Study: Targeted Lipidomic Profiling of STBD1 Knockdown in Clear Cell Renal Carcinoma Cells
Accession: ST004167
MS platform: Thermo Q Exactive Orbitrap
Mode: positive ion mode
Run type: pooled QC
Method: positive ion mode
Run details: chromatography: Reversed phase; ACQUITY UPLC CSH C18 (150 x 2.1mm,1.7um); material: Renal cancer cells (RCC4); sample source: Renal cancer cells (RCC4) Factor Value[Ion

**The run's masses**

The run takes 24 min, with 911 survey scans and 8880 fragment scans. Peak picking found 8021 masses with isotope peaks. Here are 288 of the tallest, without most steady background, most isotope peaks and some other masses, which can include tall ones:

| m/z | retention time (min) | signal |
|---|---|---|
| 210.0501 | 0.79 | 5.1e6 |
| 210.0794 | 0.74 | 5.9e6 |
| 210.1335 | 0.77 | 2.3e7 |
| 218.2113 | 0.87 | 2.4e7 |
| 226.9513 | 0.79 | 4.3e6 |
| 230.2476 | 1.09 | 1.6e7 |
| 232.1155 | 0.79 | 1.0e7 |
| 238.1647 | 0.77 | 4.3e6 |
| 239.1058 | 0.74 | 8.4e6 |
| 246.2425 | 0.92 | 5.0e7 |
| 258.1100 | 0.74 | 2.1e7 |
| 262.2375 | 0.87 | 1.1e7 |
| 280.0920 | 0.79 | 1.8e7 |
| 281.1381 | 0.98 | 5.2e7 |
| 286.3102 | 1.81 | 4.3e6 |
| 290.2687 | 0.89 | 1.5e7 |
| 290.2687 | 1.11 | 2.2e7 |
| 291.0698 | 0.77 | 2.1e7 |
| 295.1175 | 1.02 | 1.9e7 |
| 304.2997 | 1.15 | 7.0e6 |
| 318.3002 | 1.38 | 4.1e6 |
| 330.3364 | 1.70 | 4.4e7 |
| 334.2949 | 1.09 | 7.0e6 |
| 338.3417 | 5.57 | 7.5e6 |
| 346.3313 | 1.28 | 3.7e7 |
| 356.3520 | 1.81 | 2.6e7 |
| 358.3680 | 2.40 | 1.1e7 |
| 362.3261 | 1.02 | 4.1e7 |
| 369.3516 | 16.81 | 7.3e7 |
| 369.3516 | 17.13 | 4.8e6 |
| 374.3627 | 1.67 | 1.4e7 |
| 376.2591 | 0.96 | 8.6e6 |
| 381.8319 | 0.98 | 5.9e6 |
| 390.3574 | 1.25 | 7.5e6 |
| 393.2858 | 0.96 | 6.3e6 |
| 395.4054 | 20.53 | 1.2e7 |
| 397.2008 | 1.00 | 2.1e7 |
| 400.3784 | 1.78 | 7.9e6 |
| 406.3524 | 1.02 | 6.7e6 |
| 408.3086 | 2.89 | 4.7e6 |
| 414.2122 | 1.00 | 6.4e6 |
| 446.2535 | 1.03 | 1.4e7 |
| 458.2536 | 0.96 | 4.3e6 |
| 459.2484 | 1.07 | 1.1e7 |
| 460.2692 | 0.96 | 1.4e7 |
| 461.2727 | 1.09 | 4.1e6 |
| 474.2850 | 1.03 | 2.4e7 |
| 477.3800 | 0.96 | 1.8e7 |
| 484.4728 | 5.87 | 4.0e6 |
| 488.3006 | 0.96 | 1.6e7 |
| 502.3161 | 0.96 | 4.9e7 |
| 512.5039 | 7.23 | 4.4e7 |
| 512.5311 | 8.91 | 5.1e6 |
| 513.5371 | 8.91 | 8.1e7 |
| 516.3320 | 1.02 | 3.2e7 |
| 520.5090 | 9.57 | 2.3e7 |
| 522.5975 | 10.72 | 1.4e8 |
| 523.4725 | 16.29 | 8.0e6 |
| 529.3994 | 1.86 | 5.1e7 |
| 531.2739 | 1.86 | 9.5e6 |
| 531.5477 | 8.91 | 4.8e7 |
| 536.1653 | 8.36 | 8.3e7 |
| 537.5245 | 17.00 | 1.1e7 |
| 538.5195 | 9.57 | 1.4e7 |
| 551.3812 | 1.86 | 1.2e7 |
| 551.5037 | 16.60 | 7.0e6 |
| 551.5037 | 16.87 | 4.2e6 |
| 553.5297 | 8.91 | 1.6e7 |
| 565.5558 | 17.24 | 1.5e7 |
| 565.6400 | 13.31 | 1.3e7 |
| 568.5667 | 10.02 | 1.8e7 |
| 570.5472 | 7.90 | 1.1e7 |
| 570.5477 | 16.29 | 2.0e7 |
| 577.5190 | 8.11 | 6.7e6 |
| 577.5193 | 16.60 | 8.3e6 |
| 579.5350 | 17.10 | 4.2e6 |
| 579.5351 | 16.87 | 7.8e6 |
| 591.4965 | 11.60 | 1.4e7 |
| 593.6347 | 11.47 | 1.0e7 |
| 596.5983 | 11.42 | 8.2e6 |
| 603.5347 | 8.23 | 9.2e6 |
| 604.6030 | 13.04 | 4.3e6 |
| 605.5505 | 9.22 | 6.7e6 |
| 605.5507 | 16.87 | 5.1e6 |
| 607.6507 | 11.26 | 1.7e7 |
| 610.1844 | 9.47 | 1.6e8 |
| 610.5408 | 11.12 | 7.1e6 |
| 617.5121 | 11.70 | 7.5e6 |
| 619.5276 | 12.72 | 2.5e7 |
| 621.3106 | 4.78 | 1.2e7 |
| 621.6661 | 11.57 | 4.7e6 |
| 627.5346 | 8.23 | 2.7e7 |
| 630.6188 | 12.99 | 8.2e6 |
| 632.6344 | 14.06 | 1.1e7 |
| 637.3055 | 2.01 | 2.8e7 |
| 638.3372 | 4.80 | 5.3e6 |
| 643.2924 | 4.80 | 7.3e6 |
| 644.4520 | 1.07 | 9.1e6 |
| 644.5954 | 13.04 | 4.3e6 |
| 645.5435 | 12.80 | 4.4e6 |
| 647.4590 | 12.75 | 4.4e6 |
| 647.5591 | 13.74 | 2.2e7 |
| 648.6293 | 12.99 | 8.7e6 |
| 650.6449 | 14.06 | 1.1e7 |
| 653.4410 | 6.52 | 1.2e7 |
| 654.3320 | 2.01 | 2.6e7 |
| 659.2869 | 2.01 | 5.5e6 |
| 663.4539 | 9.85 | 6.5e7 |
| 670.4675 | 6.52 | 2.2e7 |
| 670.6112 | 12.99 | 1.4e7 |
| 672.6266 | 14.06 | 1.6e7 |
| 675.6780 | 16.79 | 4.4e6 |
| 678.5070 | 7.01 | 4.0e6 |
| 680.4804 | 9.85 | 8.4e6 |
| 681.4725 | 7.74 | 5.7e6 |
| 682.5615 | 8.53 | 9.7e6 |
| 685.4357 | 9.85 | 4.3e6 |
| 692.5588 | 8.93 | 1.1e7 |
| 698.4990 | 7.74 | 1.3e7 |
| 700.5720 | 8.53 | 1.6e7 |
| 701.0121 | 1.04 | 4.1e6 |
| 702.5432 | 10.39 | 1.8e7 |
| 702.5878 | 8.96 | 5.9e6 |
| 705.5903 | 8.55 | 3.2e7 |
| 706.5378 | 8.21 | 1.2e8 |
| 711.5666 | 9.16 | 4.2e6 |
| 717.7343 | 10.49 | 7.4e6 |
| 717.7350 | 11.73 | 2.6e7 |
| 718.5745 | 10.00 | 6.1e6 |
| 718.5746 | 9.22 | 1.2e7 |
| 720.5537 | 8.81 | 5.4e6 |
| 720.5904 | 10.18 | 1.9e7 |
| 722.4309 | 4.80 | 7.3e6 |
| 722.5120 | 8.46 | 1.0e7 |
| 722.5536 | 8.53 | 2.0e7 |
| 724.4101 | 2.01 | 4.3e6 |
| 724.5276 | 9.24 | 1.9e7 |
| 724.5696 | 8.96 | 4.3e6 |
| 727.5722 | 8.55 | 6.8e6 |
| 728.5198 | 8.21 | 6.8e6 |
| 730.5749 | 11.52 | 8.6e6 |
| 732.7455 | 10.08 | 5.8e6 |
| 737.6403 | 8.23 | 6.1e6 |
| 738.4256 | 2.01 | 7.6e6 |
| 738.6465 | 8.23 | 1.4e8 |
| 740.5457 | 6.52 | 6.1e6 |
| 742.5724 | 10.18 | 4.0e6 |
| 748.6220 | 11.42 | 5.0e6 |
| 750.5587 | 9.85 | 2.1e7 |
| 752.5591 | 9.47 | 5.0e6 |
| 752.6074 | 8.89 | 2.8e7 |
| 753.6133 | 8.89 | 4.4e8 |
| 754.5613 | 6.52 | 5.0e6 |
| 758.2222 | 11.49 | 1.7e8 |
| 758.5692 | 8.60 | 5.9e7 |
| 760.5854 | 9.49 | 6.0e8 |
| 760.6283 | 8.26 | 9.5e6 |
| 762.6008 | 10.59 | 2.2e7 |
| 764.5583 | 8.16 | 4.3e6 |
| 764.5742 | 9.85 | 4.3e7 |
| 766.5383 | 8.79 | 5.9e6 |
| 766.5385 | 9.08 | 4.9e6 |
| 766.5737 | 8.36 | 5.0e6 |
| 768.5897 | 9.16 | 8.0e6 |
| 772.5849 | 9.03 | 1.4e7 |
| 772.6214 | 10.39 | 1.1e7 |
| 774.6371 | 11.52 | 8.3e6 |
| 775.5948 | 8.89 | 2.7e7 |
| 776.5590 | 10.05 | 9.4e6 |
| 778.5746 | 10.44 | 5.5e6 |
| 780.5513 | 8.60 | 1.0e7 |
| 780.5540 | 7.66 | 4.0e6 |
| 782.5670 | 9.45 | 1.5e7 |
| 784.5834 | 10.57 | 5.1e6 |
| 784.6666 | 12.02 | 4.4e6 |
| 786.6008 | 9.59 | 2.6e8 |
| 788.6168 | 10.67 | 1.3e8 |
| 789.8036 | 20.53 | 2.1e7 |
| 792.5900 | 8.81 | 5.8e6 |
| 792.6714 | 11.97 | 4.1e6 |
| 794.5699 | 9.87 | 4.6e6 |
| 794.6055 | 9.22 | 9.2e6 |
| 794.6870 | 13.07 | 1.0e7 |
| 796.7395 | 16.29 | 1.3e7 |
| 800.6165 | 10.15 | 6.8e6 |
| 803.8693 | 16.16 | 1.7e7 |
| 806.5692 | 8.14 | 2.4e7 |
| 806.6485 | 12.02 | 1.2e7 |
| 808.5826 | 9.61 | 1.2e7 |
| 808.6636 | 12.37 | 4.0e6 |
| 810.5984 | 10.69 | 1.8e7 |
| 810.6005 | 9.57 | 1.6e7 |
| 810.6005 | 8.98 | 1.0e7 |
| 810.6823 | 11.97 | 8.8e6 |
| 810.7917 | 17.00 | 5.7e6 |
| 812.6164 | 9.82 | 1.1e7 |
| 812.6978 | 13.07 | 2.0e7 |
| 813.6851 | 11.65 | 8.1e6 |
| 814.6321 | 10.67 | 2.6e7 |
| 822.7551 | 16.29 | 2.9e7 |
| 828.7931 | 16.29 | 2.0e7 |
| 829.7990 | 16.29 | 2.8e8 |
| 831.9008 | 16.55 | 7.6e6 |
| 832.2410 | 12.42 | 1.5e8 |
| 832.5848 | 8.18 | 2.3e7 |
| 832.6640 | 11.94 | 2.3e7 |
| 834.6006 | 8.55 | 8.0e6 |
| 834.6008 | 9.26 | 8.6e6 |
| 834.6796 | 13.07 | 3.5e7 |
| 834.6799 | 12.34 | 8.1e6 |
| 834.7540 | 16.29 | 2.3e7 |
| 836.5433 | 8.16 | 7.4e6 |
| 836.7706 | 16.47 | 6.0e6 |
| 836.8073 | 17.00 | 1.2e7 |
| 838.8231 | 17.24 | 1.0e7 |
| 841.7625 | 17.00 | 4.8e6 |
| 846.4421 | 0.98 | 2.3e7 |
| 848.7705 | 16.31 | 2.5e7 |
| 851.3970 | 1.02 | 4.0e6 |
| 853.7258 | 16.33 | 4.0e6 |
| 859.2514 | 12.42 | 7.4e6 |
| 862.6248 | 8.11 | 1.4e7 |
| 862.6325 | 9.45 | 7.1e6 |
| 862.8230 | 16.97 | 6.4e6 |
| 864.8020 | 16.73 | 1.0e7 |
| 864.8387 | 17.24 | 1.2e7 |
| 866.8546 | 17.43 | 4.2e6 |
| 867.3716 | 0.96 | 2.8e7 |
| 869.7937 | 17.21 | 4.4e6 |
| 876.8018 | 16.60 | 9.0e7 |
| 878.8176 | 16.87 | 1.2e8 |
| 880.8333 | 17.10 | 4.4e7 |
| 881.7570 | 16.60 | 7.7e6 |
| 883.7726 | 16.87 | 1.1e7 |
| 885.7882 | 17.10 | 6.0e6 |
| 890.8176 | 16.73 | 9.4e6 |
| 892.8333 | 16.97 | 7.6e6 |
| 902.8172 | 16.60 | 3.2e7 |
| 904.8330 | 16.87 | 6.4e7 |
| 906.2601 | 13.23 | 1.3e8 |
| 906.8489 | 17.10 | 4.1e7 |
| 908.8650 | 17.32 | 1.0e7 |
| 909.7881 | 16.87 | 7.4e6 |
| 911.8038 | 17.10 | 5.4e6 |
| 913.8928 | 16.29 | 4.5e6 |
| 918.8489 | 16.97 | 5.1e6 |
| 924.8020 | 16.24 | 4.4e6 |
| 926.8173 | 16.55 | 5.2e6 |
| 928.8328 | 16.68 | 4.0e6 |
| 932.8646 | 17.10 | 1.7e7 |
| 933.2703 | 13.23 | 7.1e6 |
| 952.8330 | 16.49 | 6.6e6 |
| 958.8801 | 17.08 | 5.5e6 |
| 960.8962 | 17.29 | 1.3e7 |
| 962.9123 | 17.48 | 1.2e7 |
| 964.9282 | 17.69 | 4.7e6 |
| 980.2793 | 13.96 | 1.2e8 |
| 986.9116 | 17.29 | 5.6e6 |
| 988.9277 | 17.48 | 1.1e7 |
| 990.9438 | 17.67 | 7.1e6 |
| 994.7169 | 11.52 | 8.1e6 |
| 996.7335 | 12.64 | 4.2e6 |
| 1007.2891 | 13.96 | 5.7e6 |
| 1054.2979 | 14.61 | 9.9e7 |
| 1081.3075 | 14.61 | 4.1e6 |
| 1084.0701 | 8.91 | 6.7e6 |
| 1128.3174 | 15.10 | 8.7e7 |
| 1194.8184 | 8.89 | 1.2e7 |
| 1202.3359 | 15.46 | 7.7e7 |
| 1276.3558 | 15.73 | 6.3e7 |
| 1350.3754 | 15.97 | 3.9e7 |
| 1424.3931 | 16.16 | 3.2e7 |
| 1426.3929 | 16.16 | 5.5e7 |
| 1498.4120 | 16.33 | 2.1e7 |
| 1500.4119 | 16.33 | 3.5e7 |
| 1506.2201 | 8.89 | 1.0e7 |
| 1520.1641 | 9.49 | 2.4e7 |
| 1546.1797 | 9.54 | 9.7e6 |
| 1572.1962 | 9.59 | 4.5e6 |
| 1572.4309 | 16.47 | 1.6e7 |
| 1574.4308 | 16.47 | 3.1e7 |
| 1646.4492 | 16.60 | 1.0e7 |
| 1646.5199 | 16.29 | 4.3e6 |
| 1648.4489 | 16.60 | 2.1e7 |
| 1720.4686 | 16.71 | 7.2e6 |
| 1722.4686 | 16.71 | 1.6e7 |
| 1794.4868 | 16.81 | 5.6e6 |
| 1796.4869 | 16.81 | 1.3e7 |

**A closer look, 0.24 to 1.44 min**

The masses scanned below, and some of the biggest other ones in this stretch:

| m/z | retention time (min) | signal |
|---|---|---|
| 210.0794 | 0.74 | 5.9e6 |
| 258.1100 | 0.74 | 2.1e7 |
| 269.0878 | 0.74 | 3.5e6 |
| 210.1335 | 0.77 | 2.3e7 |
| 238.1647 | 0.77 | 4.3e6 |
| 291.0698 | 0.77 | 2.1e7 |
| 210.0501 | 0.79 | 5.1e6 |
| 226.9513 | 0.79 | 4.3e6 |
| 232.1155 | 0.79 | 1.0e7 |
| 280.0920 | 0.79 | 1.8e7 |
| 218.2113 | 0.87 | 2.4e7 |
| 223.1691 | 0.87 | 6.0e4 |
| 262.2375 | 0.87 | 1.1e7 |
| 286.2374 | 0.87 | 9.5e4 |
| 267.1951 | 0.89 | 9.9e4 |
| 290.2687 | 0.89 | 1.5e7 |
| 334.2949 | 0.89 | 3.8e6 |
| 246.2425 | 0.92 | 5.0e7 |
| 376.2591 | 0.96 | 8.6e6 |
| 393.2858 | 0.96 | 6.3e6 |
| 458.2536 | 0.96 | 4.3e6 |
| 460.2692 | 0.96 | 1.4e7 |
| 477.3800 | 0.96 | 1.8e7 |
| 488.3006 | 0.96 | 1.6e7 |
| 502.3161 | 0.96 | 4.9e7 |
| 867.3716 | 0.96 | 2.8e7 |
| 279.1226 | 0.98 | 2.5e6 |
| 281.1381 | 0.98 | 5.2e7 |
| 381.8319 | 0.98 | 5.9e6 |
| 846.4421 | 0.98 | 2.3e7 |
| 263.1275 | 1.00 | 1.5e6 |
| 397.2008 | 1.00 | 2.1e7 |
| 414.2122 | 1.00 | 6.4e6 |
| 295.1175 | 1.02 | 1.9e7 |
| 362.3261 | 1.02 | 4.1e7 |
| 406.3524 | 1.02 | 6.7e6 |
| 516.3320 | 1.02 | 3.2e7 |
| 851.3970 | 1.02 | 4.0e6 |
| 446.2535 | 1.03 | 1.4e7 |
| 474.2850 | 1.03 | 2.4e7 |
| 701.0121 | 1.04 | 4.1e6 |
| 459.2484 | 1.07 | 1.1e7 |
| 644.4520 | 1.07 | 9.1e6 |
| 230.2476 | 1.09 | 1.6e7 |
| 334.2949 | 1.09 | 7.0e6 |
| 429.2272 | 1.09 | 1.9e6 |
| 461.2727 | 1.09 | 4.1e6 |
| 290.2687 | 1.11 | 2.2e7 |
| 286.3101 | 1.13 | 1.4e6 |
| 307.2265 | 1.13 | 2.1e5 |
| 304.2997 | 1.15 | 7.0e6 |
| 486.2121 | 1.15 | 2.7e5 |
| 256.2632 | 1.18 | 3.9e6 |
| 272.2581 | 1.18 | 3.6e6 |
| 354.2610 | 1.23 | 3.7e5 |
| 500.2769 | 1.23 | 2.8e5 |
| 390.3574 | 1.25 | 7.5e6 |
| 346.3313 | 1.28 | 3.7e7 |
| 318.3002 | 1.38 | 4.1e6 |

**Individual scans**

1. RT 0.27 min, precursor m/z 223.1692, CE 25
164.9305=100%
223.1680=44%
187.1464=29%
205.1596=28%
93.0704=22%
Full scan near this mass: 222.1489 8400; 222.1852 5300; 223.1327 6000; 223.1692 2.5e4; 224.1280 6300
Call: Composition C14H23O2+; not identified further. A better scan would help confirm this.

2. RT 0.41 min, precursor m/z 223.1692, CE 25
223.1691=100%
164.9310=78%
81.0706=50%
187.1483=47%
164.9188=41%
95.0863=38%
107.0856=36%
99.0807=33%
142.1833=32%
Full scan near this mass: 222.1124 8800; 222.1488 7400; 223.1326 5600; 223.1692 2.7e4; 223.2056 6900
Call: Composition C14H23O2+; not identified further. The spectrum may be mixed.
Assigned peaks: m/z 223.1691 precursor; m/z 187.1483 C14H19+ (2 H2O lost); m/z 107.0856 C8H11+ (C6H12O2 lost); m/z 99.0807 C6H11O+ (C8H12O lost); m/z 95.0863 C7H11+ (C7H12O2 lost); m/z 81.0706 C6H9+ (C8H14O2 lost)

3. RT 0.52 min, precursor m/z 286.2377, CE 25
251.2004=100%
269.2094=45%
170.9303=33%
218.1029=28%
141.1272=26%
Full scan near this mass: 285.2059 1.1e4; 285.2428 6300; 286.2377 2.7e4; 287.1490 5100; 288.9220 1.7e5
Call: Best ion formula, uncertain: C16H32NO3+.

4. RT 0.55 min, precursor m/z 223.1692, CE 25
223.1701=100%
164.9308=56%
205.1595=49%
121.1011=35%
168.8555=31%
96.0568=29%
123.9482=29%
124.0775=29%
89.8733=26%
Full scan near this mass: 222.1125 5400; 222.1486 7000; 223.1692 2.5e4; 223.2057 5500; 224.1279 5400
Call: Best ion formula, uncertain: C14H23O2+.

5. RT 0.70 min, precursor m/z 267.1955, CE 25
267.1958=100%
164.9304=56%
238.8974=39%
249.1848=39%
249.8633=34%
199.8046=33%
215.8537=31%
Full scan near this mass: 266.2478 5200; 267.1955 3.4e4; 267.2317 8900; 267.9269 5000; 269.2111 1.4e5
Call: Composition C16H27O3+; not identified further. A better scan would help confirm this.

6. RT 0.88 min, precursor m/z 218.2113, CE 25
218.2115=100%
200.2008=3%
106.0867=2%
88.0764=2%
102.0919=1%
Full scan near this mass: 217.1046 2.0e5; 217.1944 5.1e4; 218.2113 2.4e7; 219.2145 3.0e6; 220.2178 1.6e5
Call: Composition C12H28NO2+; not identified further.

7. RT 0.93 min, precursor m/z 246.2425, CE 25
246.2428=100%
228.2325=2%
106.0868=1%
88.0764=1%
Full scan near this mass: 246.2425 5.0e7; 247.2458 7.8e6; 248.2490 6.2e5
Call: Composition C14H32NO2+; not identified further.
Assigned peaks: m/z 246.2428 precursor; m/z 228.2325 C14H30NO+ (H2O lost)

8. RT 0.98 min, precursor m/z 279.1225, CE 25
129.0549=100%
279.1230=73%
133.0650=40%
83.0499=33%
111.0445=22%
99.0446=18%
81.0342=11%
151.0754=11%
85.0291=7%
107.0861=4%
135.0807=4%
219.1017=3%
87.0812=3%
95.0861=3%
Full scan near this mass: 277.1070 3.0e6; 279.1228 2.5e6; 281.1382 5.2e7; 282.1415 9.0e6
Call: Composition C15H19O5+; not identified further.
Assigned peaks: m/z 279.1230 precursor; m/z 151.0754 C9H11O2+ (C6H8O3 lost); m/z 133.0650 C9H9O+ (C6H10O4 lost); m/z 129.0549 C6H9O3+ (C9H10O2 lost); m/z 111.0445 C6H7O2+ (C9H12O3 lost); m/z 107.0861 C8H11+ (C7H8O5 lost); m/z 99.0446 C5H7O2+ (C10H12O3 lost); m/z 85.0291 C4H5O2+ (C11H14O3 lost); m/z 83.0499 C5H7O+ (C10H12O4 lost); m/z 81.0342 C5H5O+ (C10H14O4 lost)

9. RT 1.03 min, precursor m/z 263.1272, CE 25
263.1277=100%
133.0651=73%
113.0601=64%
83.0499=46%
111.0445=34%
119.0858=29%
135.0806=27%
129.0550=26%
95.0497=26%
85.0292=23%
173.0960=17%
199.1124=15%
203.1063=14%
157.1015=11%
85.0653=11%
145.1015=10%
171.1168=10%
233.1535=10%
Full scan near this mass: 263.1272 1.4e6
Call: Composition C15H19O4+; not identified further.
Assigned peaks: m/z 263.1277 precursor; m/z 199.1124 C14H15O+ (CH2O2 + H2O lost); m/z 173.0960 C12H13O+ (C3H6O3 lost); m/z 171.1168 C13H15+ (C2H4O4 lost); m/z 157.1015 C12H13+ (C3H6O4 lost); m/z 145.1015 C11H13+ (C4H6O4 lost); m/z 135.0806 C9H11O+ (C6H8O3 lost); m/z 133.0651 C9H9O+ (C6H10O3 lost); m/z 129.0550 C6H9O3+ (C9H10O lost); m/z 119.0858 C9H11+ (C6H8O4 lost); m/z 113.0601 C6H9O2+ (C9H10O2 lost); m/z 111.0445 C6H7O2+ (C9H12O2 lost); m/z 95.0497 C6H7O+ (C9H12O3 lost); m/z 85.0653 C5H9O+ (C10H10O3 lost); m/z 85.0292 C4H5O2+ (C11H14O2 lost); m/z 83.0499 C5H7O+ (C10H12O3 lost)

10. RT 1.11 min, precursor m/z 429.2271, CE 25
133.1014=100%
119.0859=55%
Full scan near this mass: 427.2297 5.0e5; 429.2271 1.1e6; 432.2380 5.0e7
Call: Composition C25H33O6+; not identified further.
Assigned peaks: m/z 133.1014 C10H13+; m/z 119.0859 C9H11+

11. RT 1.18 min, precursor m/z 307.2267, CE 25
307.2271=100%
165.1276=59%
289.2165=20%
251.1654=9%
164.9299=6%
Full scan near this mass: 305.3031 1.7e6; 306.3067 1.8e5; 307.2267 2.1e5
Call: Composition C19H31O3+; not identified further.
Possible structures for C19H30O3 [M+H]+ (probability): Oxandrolone, CC12COC(=O)CC1CCC1C2CCC2(C)C1CCC2(C)O 34%; other 66%
Assigned peaks: m/z 307.2271 precursor; m/z 251.1654 C15H23O3+ (C4H8 lost); m/z 165.1276 C11H17O+ (C8H14O2 lost)

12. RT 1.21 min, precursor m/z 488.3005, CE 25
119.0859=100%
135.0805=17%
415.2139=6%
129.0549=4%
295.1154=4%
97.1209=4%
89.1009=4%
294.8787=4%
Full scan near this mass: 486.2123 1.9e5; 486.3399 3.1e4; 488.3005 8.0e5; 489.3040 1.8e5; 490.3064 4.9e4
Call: Composition C28H42NO6+; not identified further.
Assigned peaks: m/z 415.2139 C24H31O6+ (C4H11N lost); m/z 135.0805 C9H11O+; m/z 129.0549 C6H9O3+; m/z 119.0859 C9H11+

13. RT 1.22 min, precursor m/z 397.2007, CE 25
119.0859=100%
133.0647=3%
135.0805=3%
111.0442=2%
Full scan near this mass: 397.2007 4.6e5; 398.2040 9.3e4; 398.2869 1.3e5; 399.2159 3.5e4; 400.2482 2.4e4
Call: Composition C24H29O5+; not identified further.
Possible structures for C24H30O6 [M+H-H2O]+ (probability): Dimethyldibenzylidene sorbitol, Cc1ccc(C2OC3COC(c4ccc(C)c(C)c4)OC3C(C(O)CO)O2)cc1C 21%; Cc1ccc(C)c(C2OC3COC(c4cc(C)ccc4C)OC3C(C(O)CO)O2)c1 7%; other 72%
Assigned peaks: m/z 119.0859 C9H11+

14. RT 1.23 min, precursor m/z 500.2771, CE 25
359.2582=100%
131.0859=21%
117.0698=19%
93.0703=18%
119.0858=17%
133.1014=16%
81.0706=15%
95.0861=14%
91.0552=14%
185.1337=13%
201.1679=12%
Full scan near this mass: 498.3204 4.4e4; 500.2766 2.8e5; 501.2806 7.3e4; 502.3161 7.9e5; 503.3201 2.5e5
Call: Level 3: LPE 20:5 | C25H42NO7P | [M+H]+. Double-bond position and branching are not determined.
Assigned peaks: m/z 185.1337 C14H17+; m/z 133.1014 C10H13+; m/z 131.0859 C10H11+; m/z 119.0858 C9H11+; m/z 117.0698 C9H9+; m/z 95.0861 C7H11+; m/z 93.0703 C7H9+; m/z 91.0552 C7H7+; m/z 81.0706 C6H9+

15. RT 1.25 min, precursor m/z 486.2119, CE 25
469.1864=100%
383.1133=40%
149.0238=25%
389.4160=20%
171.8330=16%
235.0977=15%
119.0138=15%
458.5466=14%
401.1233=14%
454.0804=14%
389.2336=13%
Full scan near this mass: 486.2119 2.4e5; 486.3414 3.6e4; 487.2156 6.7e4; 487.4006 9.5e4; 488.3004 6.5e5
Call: C26H32NO8+; most likely C26H28O8 as [M+NH4]+. No structure assigned.
Possible structures for C26H28O8 [M+NH4]+ (probability): CC1(C)COC(=O)c2ccc(cc2)C(=O)OCC(C)(C)COC(=O)c2ccc(cc2)C(=O)OC1 23%; CC1(C)COC(=O)c2cccc(c2)C(=O)OCC(C)(C)COC(=O)c2cccc(c2)C(=O)OC1 20%; CC1(C)COC(=O)c2ccccc2C(=O)OCC(C)(C)COC(=O)c2ccccc2C(=O)OC1 17%; O=C1OCCCCCOC(=O)c2ccc(cc2)C(=O)OCCCCCOC(=O)c2ccc1cc2 4%; other 36%
Assigned peaks: m/z 469.1864 C26H29O8+ (NH3 lost); m/z 383.1133 C21H19O7+ (C5H13NO lost); m/z 235.0977 C13H15O4+; m/z 149.0238 C8H5O3+

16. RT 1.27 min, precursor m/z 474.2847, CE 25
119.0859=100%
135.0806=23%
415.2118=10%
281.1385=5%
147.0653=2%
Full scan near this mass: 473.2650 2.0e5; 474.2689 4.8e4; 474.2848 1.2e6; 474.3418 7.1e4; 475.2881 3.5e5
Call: Composition C27H40NO6+; not identified further.
Assigned peaks: m/z 135.0806 C9H11O+; m/z 119.0859 C9H11+

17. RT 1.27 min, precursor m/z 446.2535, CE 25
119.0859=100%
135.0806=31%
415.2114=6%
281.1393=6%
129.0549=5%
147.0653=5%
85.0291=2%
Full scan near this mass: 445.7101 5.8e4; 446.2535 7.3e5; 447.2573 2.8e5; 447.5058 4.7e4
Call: C25H36NO6+; most likely C25H32O6 as [M+NH4]+. No structure assigned.
Possible structures for C25H32O6 [M+NH4]+ (probability): Cc1ccc(C2OC(C(O)CO)C3OC(c4ccc(C)c(C)c4)OC(C)C3O2)cc1C 13%; Cc1ccc(C2OC3COC(c4ccc(C(C)C)cc4)OC3C(C(O)CO)O2)cc1C 9%; Cc1ccc(C2OCC3OC(c4ccc(C(C)C)cc4)OC(C(O)CO)C3O2)cc1C 5%; other 73%
Assigned peaks: m/z 281.1393 C15H21O5+ (C10H15NO lost); m/z 147.0653 C6H11O4+; m/z 135.0806 C9H11O+; m/z 129.0549 C6H9O3+; m/z 119.0859 C9H11+

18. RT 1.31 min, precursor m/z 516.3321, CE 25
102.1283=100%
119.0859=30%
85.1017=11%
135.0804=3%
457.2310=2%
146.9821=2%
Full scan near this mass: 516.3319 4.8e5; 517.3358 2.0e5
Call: Ranked ion formulas (unconfirmed): C30H46NO6+, score 0.88. Under C30H46NO6+: fragment formulas: 119.0859 C9H11+, 102.1283 C6H16N+, 85.1017 C6H13+. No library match.

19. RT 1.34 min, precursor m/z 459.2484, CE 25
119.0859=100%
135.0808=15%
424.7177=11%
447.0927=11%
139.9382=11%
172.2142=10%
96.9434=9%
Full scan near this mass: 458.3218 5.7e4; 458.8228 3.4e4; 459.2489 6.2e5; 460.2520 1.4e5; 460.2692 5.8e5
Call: By mass alone: 135.0808 C9H11O+, 119.0859 C9H11+. Ranked ion formulas (unconfirmed): C21H41NaO7P+, score 0.29; C25H35N2O6+, score 0.10. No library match.

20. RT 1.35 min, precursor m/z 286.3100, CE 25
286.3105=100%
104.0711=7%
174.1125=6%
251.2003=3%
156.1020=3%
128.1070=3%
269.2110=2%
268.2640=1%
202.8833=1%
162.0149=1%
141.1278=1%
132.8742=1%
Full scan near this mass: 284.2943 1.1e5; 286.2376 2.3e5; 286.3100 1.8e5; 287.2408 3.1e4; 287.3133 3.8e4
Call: Best ion formula, uncertain: C18H40NO+. A better scan would help confirm this. The spectrum may be mixed.

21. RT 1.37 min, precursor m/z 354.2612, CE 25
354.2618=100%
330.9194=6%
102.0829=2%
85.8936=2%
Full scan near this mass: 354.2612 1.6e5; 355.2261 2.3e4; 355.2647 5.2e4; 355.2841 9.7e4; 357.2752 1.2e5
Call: Best ion formula, uncertain: C18H37NNaO4+. This ion alone may not settle the call.

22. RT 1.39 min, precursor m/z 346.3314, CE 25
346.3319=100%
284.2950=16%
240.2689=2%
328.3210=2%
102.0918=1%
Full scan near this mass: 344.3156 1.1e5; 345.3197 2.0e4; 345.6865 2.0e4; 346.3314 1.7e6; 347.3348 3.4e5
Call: Composition C20H44NO3+; not identified further.

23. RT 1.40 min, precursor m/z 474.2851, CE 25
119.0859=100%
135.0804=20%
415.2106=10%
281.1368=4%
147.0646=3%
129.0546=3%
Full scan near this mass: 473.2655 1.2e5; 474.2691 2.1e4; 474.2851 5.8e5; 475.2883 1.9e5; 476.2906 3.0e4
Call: Composition C27H40NO6+; not identified further.
Assigned peaks: m/z 135.0804 C9H11O+; m/z 119.0859 C9H11+

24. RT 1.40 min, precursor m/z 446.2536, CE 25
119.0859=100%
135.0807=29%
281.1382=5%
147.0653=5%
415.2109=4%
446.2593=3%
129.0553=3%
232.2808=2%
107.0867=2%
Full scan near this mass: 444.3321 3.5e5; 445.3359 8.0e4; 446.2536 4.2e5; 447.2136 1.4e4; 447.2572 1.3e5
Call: C25H36NO6+; most likely C25H32O6 as [M+NH4]+. No structure assigned.
Possible structures for C25H32O6 [M+NH4]+ (probability): Cc1ccc(C2OC(C(O)CO)C3OC(c4ccc(C)c(C)c4)OC(C)C3O2)cc1C 13%; Cc1ccc(C2OC3COC(c4ccc(C(C)C)cc4)OC3C(C(O)CO)O2)cc1C 9%; Cc1ccc(C2OCC3OC(c4ccc(C(C)C)cc4)OC(C(O)CO)C3O2)cc1C 5%; other 73%
Assigned peaks: m/z 446.2593 precursor; m/z 147.0653 C6H11O4+; m/z 135.0807 C9H11O+; m/z 119.0859 C9H11+

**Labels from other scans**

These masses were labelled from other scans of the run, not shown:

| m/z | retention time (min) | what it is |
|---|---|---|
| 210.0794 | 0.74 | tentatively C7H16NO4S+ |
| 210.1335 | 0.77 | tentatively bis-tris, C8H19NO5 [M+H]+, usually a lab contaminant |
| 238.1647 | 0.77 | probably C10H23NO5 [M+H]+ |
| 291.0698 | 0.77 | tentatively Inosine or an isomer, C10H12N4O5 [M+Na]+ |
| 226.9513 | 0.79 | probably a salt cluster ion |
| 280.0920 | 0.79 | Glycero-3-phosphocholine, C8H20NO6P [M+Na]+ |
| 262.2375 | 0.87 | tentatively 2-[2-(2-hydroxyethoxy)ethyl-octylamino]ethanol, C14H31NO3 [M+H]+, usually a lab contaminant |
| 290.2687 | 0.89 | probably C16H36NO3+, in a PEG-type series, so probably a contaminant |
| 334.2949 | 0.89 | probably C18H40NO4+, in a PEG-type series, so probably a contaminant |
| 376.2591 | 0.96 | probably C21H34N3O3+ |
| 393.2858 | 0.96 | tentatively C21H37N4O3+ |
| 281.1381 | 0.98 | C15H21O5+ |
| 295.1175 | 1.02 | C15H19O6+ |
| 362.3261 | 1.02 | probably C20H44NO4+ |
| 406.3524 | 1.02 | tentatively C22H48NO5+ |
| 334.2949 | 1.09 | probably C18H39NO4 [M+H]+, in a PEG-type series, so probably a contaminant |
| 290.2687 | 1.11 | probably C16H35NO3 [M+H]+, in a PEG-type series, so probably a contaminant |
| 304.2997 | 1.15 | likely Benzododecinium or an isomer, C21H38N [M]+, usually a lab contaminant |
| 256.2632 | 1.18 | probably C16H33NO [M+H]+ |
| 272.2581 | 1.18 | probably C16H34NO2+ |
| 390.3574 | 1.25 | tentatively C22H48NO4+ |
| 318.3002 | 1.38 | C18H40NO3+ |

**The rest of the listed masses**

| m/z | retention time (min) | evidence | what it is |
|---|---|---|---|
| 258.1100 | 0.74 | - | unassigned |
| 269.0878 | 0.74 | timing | probably [M+H]+ of the molecule that gives 291.0698 (tentatively Inosine or an isomer) |
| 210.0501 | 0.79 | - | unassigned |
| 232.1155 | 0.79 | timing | probably [M+Na]+ of the molecule that gives 210.1335 (tentatively bis-tris), usually a lab contaminant |
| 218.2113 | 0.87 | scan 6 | C12H28NO2+ |
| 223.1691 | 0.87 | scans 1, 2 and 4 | probably C14H23O2+ |
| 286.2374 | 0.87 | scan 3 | tentatively C16H32NO3+ |
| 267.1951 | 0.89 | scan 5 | probably C16H27O3+ |
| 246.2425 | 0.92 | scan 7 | C14H32NO2+, in a PEG-type series, so probably a contaminant |
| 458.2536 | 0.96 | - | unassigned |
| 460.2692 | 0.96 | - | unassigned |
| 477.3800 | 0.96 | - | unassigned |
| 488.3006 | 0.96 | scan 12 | C28H42NO6+ |
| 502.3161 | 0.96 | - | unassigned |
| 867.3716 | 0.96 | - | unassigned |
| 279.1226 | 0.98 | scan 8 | C15H19O5+ |
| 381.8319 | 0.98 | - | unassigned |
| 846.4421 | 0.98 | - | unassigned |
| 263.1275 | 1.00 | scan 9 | C15H19O4+ |
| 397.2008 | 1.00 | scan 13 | C24H29O5+ |
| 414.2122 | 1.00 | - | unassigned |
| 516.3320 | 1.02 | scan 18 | unassigned |
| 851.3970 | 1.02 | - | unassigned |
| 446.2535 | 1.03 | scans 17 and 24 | probably C25H32O6 [M+NH4]+ |
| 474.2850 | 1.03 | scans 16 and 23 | C27H40NO6+ |
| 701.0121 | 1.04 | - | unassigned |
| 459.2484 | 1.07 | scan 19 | unassigned |
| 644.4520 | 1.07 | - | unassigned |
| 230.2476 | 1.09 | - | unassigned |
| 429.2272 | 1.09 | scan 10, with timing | probably [M+H]+ of the molecule that gives 446.2535 (C25H32O6) |
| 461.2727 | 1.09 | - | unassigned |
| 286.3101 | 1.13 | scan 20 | tentatively C18H40NO+ (the spectrum may be mixed), in a PEG-type series, so probably a contaminant |
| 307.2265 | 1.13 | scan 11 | C19H31O3+ |
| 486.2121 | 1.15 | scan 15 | probably C26H28O8 [M+NH4]+ |
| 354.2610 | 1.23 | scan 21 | tentatively C18H37NNaO4+ |
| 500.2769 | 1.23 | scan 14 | LPE 20:5, C25H42NO7P [M+H]+ |
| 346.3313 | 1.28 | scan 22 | probably C20H44NO3+ |

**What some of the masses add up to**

- At 0.77 min, 2 masses probably come from one molecule, tentatively bis-tris (C8H19NO5), usually a lab contaminant: 210.1335 [M+H]+ and 232.1155 [M+Na]+.
- At 0.77 min, 2 masses probably come from one molecule, tentatively Inosine or an isomer (C10H12N4O5): 291.0698 [M+Na]+ and 269.0878 [M+H]+.
- At 1.03 min, 2 masses probably come from one molecule, C25H32O6: 446.2535 [M+NH4]+ and 429.2272 [M+H]+.